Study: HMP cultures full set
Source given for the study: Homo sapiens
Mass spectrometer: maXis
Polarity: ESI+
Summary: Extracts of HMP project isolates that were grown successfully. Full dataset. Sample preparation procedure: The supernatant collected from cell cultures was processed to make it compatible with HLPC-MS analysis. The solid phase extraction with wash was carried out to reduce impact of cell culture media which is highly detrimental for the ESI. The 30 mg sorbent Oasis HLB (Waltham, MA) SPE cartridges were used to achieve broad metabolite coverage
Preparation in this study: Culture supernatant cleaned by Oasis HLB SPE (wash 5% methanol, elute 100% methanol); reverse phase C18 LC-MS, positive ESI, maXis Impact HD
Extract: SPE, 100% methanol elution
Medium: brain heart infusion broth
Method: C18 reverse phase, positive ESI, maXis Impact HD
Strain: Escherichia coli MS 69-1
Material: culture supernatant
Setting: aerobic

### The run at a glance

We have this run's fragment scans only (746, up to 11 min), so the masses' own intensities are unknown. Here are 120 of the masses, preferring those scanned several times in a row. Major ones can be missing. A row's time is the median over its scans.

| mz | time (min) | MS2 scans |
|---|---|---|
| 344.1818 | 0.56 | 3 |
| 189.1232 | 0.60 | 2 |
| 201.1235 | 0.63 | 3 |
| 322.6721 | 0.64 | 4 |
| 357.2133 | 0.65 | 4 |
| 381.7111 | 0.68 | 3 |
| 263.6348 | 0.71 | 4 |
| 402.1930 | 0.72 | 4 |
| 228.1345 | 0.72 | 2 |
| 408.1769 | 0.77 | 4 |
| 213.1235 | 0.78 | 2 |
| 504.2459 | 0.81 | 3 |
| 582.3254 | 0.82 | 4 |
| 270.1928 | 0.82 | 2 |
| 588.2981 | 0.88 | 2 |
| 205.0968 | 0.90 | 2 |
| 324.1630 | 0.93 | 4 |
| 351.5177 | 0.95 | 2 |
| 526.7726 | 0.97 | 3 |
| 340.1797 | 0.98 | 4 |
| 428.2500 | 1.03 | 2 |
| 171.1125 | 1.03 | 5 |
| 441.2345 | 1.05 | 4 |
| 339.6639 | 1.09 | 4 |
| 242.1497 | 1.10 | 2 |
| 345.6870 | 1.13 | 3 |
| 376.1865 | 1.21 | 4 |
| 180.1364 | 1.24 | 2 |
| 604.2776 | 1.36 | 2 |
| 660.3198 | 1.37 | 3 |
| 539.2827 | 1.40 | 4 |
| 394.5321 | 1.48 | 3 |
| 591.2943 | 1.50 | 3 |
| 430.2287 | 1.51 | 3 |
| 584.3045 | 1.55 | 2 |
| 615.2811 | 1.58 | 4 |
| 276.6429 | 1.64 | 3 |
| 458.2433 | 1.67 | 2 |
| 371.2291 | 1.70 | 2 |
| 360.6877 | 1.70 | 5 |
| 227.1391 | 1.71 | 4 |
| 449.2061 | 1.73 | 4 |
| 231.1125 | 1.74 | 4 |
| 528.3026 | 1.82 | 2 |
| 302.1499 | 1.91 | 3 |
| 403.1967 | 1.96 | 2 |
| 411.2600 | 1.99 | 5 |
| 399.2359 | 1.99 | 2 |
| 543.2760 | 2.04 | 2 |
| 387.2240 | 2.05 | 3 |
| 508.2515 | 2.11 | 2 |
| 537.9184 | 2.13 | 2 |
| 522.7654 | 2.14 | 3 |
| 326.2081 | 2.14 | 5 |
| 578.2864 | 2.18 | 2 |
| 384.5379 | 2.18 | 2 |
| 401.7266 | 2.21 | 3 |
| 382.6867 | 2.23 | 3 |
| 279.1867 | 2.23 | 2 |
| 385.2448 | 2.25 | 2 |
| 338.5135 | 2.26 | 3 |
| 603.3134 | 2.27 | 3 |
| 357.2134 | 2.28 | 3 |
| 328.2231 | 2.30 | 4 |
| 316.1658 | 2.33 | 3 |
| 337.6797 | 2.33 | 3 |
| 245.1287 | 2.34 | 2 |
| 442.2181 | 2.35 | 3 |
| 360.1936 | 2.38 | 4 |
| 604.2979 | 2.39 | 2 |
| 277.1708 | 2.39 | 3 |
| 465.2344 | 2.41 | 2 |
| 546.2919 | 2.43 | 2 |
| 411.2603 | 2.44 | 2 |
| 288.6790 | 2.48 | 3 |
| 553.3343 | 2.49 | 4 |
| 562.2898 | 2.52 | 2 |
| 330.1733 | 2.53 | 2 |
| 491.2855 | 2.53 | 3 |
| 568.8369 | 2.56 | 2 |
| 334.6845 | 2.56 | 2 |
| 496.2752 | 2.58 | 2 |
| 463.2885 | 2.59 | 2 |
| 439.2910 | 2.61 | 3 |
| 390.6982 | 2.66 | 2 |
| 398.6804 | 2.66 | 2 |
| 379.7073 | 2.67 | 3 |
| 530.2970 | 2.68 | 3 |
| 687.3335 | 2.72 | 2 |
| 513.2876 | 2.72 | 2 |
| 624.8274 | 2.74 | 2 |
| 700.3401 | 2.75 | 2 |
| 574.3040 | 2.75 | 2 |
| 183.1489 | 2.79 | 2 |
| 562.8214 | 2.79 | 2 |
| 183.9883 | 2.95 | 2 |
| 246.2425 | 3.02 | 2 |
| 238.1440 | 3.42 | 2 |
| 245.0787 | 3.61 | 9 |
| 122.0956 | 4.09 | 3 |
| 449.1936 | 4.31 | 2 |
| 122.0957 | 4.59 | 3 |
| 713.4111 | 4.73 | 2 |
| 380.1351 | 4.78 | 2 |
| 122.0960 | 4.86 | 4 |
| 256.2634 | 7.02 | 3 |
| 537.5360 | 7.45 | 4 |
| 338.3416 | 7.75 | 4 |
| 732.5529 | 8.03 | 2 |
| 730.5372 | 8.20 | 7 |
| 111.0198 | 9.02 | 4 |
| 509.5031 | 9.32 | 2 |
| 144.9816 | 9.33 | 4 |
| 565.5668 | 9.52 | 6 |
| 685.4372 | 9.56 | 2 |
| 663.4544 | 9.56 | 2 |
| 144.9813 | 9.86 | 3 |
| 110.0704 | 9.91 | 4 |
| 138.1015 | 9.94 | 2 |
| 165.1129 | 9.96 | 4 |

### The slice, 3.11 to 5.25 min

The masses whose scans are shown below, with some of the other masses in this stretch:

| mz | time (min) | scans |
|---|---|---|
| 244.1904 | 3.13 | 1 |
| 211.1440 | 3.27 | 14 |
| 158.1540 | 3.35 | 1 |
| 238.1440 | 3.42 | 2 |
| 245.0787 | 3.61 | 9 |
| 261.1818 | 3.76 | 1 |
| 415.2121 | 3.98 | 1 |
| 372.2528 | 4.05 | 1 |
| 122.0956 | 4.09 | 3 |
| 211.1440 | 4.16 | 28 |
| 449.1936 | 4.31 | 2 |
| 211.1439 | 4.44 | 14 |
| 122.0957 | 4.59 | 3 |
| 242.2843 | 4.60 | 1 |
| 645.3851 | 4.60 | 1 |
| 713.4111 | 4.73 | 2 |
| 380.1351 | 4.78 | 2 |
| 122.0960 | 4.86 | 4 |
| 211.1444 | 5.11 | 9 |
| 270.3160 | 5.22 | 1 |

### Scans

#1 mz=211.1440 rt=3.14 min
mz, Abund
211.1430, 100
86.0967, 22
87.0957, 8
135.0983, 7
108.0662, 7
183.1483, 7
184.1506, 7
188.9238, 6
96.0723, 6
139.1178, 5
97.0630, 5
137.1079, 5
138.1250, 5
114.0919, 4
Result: Best ion formula, uncertain: C11H19N2O2+.

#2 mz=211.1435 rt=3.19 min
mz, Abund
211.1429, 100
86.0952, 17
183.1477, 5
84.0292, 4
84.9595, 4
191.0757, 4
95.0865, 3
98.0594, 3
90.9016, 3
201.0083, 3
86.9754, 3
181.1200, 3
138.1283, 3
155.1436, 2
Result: Ion C11H19N2O2+, likely [M+H]+ of C11H18N2O2; structure open. Estimated probability 0.70.
Peak assignments:
  m/z 211.1429 precursor
  m/z 183.1477 C10H19N2O+ (loss of CO)
  m/z 155.1436 C10H19O+ (loss of CN2O)
  m/z 138.1283 C9H16N+ (loss of C2H3NO2)
  m/z 98.0594 C5H8NO+
  m/z 95.0865 C7H11+
  m/z 86.0952 C5H12N+
Ranked candidates for C11H18N2O2 [M+H]+:
  Cyclo(proline-leucine), CC(C)CC1NC(=O)C2CCCN2C1=O (9%)
  CCCCC1NC(=O)C2CCCN2C1=O (7%)
  not listed (84%)

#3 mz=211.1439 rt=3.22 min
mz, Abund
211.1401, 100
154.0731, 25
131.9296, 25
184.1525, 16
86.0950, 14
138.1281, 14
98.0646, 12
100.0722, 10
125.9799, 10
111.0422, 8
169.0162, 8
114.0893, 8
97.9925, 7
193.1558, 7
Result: Fragments with one fitting formula: 138.1281 C9H16N+, 86.0950 C5H12N+. No confident formula. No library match.

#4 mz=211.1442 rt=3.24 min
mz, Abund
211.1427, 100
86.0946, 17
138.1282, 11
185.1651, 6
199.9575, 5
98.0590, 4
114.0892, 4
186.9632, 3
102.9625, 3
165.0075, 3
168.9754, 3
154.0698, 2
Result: The ion is C11H19N2O2+.

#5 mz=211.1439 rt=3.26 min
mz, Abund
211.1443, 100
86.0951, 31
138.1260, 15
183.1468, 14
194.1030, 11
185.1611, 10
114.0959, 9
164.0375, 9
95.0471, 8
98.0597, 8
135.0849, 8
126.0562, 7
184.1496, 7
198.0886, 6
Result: [M+H]+ of C11H18N2O2; a weak lead is Cyclo(proline-leucine), CC(C)CC1NC(=O)C2CCCN2C1=O or something close to it.

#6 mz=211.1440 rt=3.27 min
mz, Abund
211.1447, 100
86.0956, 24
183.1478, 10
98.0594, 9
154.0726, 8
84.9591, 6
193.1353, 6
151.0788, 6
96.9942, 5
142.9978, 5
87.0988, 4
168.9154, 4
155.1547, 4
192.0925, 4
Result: Ion C11H19N2O2+, likely [M+H]+ of C11H18N2O2; structure open. Estimated probability 0.81. Likely class: Carboxylic acids and derivatives.
Peak assignments:
  m/z 211.1447 precursor
  m/z 183.1478 C10H19N2O+ (loss of CO)
  m/z 155.1547 C9H19N2+ (loss of C2O2)
  m/z 154.0726 C7H10N2O2+•
  m/z 98.0594 C5H8NO+
  m/z 86.0956 C5H12N+
Ranked candidates for C11H18N2O2 [M+H]+:
  Cyclo(proline-leucine), CC(C)CC1NC(=O)C2CCCN2C1=O (16%)
  CCCCC1NC(=O)C2CCCN2C1=O (6%)
  not listed (78%)

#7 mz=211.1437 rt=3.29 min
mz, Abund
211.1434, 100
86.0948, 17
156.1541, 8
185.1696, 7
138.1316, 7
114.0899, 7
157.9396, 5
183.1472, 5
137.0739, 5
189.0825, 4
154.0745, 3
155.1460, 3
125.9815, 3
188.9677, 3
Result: The ion is C11H19N2O2+.

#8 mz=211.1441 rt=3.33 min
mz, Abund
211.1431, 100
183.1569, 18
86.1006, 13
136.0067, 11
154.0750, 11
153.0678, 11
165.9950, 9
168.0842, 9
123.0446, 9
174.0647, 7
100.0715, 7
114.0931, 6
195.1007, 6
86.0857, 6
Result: Best ion formula, uncertain: C11H19N2O2+.

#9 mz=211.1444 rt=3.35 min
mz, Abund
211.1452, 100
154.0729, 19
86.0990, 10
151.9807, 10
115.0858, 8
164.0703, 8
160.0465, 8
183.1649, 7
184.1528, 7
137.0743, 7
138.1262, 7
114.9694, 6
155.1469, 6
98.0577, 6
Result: Ion C11H19N2O2+, likely [M+H]+ of C11H18N2O2; structure open.

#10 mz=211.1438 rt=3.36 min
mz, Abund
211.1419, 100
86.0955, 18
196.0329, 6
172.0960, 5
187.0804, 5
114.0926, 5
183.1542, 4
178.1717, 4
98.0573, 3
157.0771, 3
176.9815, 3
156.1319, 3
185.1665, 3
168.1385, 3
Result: Ion C11H19N2O2+, likely [M+H]+ of C11H18N2O2; structure open.

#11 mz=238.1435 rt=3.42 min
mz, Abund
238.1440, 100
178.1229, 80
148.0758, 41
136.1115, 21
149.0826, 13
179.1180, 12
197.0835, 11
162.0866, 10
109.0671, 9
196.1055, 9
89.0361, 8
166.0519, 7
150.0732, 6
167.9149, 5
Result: Ion C13H20NO3+, likely [M+H]+ of C13H19NO3; structure open. A better scan would help confirm this. Estimated probability 0.79.
Peak assignments:
  m/z 238.1440 precursor
  m/z 178.1229 C11H16NO+ (loss of C2H4O2)
  m/z 149.0826 C9H11NO+•
  m/z 148.0758 C9H10NO+ (loss of C4H10O2)
  m/z 136.1115 C9H14N+

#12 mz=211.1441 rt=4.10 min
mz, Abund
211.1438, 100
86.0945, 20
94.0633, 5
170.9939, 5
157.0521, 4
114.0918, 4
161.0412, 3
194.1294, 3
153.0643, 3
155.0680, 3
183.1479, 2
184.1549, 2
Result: The ion is C11H19N2O2+. A better scan would help confirm this.

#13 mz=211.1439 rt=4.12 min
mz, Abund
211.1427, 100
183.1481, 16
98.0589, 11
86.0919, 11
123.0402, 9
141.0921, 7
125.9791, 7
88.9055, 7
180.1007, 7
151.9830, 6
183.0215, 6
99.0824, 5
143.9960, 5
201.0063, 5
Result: Best ion formula, uncertain: C11H19N2O2+.

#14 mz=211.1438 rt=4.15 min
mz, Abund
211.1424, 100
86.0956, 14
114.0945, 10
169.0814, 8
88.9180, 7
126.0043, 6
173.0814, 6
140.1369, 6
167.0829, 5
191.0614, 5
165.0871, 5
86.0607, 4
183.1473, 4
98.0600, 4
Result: Ion C11H19N2O2+, likely [M+H]+ of C11H18N2O2; structure open.

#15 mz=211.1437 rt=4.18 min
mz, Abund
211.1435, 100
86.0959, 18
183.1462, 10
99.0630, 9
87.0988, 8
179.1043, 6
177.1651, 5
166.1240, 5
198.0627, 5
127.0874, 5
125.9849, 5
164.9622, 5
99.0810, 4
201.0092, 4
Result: Ion C11H19N2O2+, likely [M+H]+ of C11H18N2O2; structure open.

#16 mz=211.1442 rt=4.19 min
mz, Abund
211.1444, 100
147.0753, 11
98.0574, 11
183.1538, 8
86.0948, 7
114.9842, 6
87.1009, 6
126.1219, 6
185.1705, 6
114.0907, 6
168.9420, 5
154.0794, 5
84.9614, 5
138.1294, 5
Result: Best ion formula, uncertain: C11H19N2O2+.

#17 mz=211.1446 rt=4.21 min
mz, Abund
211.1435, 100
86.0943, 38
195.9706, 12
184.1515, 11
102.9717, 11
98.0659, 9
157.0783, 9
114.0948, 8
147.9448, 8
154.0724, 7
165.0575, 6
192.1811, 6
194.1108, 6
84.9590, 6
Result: The ion is C11H19N2O2+. A better scan would help confirm this.

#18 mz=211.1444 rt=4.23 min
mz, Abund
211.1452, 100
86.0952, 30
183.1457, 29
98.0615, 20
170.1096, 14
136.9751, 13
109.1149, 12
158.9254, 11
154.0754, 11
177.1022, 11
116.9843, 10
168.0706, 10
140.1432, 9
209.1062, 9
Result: Best ion formula, uncertain: C11H19N2O2+.

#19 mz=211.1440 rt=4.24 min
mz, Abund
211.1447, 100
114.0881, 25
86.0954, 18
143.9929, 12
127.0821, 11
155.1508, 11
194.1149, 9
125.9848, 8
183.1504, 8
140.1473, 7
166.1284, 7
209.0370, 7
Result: The ion is C11H19N2O2+.

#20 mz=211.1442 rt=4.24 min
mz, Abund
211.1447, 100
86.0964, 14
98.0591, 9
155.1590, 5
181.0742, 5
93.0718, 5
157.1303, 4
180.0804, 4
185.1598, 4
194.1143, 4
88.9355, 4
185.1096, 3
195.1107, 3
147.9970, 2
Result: Ion C11H19N2O2+, likely [M+H]+ of C11H18N2O2; structure open.

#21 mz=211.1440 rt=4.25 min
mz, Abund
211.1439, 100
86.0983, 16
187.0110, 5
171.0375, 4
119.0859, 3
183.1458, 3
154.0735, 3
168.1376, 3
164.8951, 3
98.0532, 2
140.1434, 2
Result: The ion is C11H19N2O2+. A better scan would help confirm this.

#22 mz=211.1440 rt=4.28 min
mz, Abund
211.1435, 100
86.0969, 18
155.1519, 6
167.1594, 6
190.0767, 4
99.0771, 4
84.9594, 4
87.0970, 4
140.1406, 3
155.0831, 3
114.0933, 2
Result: Ion C11H19N2O2+, likely [M+H]+ of C11H18N2O2; structure open.

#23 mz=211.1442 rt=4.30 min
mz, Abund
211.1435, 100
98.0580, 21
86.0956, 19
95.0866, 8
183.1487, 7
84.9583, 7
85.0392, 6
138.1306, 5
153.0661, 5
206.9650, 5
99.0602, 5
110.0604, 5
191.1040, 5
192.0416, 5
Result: The ion is C11H19N2O2+.

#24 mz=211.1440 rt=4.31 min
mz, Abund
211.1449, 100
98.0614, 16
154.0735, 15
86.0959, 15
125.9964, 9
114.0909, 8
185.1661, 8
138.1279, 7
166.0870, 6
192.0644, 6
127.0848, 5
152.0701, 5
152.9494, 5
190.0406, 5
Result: The ion is C11H19N2O2+.

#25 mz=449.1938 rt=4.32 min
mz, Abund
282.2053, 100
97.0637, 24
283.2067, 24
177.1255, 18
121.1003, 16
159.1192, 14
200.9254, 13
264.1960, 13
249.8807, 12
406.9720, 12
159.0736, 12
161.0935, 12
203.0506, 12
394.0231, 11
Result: Fragments with one fitting formula: 121.1003 C9H13+. No confident formula. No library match.

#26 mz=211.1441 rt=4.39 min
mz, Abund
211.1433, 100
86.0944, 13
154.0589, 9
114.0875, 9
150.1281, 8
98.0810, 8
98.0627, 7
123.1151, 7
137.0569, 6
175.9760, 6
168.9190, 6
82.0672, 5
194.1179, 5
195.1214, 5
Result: Best ion formula, uncertain: C11H19N2O2+.

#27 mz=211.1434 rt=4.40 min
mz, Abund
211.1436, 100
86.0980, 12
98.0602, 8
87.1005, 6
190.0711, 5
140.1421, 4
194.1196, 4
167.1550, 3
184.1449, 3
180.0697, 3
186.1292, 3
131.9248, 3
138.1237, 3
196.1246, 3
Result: Best ion formula, uncertain: C11H19N2O2+.

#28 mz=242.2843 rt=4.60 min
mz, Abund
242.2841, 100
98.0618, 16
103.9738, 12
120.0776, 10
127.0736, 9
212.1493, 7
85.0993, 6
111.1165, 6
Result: The ion is C16H36N+.

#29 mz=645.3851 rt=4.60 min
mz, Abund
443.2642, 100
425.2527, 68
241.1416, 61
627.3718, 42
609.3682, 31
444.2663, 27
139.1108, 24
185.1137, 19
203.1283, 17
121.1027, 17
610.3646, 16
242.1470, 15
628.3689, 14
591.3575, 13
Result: Best ion formula, uncertain: C33H57O12+. Estimated probability 0.78.
Peak assignments:
  m/z 627.3718 C33H55O11+ (loss of H2O)
  m/z 610.3646 C33H54O10+•
  m/z 443.2642 C23H39O8+
  m/z 425.2527 C23H37O7+
  m/z 241.1416 C13H21O4+
  m/z 203.1283 C10H19O4+
  m/z 139.1108 C9H15O+

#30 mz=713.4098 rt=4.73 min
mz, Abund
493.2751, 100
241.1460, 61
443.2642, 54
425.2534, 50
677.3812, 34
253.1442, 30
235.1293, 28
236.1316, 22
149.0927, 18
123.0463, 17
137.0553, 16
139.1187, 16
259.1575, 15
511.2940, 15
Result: No confident formula. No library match.

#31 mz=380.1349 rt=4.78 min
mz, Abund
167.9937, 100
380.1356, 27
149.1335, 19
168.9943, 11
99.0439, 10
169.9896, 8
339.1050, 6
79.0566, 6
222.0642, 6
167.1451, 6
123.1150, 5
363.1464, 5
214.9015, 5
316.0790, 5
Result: Ranked ion formulas (unconfirmed): C18H21F2N3O2P+ 0.58. The first would be C18H20F2N3O2P as [M+H]+. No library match.

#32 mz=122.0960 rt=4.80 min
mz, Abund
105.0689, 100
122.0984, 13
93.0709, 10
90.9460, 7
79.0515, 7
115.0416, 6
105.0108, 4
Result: The ion is C8H12N+. A better scan would help confirm this. Estimated probability 0.92.
Peak assignments:
  m/z 105.0689 C8H9+ (loss of NH3)

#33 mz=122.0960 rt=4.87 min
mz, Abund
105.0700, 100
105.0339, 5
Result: The ion is C8H12N+. Estimated probability 1.00. Likely class: Benzene and substituted derivatives.
Peak assignments:
  m/z 105.0700 C8H9+ (loss of NH3)

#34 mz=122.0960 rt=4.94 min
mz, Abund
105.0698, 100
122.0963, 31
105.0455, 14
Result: The ion is C8H12N+. Estimated probability 1.00. Likely class: Benzene and substituted derivatives.
Peak assignments:
  m/z 122.0963 precursor
  m/z 105.0698 C8H9+ (loss of NH3)

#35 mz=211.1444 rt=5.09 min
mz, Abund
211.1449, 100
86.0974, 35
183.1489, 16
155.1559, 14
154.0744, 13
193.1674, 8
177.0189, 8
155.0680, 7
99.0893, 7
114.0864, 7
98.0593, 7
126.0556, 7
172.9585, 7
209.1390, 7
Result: [M+H]+ of C11H18N2O2; a weak lead is Cyclo(proline-leucine), CC(C)CC1NC(=O)C2CCCN2C1=O or something close to it.

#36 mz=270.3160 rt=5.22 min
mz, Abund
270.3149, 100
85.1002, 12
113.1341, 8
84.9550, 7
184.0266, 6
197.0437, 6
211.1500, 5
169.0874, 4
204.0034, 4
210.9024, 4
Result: The ion is C18H40N+.

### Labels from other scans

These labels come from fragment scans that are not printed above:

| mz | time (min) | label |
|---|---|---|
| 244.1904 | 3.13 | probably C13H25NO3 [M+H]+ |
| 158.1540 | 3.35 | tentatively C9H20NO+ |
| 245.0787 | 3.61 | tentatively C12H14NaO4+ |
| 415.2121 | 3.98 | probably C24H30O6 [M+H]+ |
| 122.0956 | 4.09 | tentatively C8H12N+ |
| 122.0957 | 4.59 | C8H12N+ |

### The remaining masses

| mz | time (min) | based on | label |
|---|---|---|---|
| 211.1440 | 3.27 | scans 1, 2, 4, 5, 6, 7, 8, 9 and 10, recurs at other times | tentatively Cyclo(proline-leucine) or an isomer, C11H18N2O2 [M+H]+ (perhaps background, or a peak's tail) |
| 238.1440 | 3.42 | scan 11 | probably C13H19NO3 [M+H]+ |
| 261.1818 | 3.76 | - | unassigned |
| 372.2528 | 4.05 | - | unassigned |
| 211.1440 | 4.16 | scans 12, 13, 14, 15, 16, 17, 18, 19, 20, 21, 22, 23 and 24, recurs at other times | probably C11H18N2O2 [M+H]+ (perhaps background, or a peak's tail) |
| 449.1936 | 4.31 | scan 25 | unassigned |
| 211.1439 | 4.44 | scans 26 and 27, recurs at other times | tentatively C11H19N2O2+ (perhaps background, or a peak's tail) |
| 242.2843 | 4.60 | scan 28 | probably C16H36N+ |
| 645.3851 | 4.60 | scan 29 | tentatively C33H57O12+ |
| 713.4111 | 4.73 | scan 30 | unassigned |
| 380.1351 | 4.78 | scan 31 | unassigned |
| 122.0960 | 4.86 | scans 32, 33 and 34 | probably C8H12N+ |
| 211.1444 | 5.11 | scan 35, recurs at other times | tentatively Cyclo(proline-leucine) or an isomer, C11H18N2O2 [M+H]+ (perhaps background, or a peak's tail) |
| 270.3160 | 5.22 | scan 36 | probably C18H40N+ |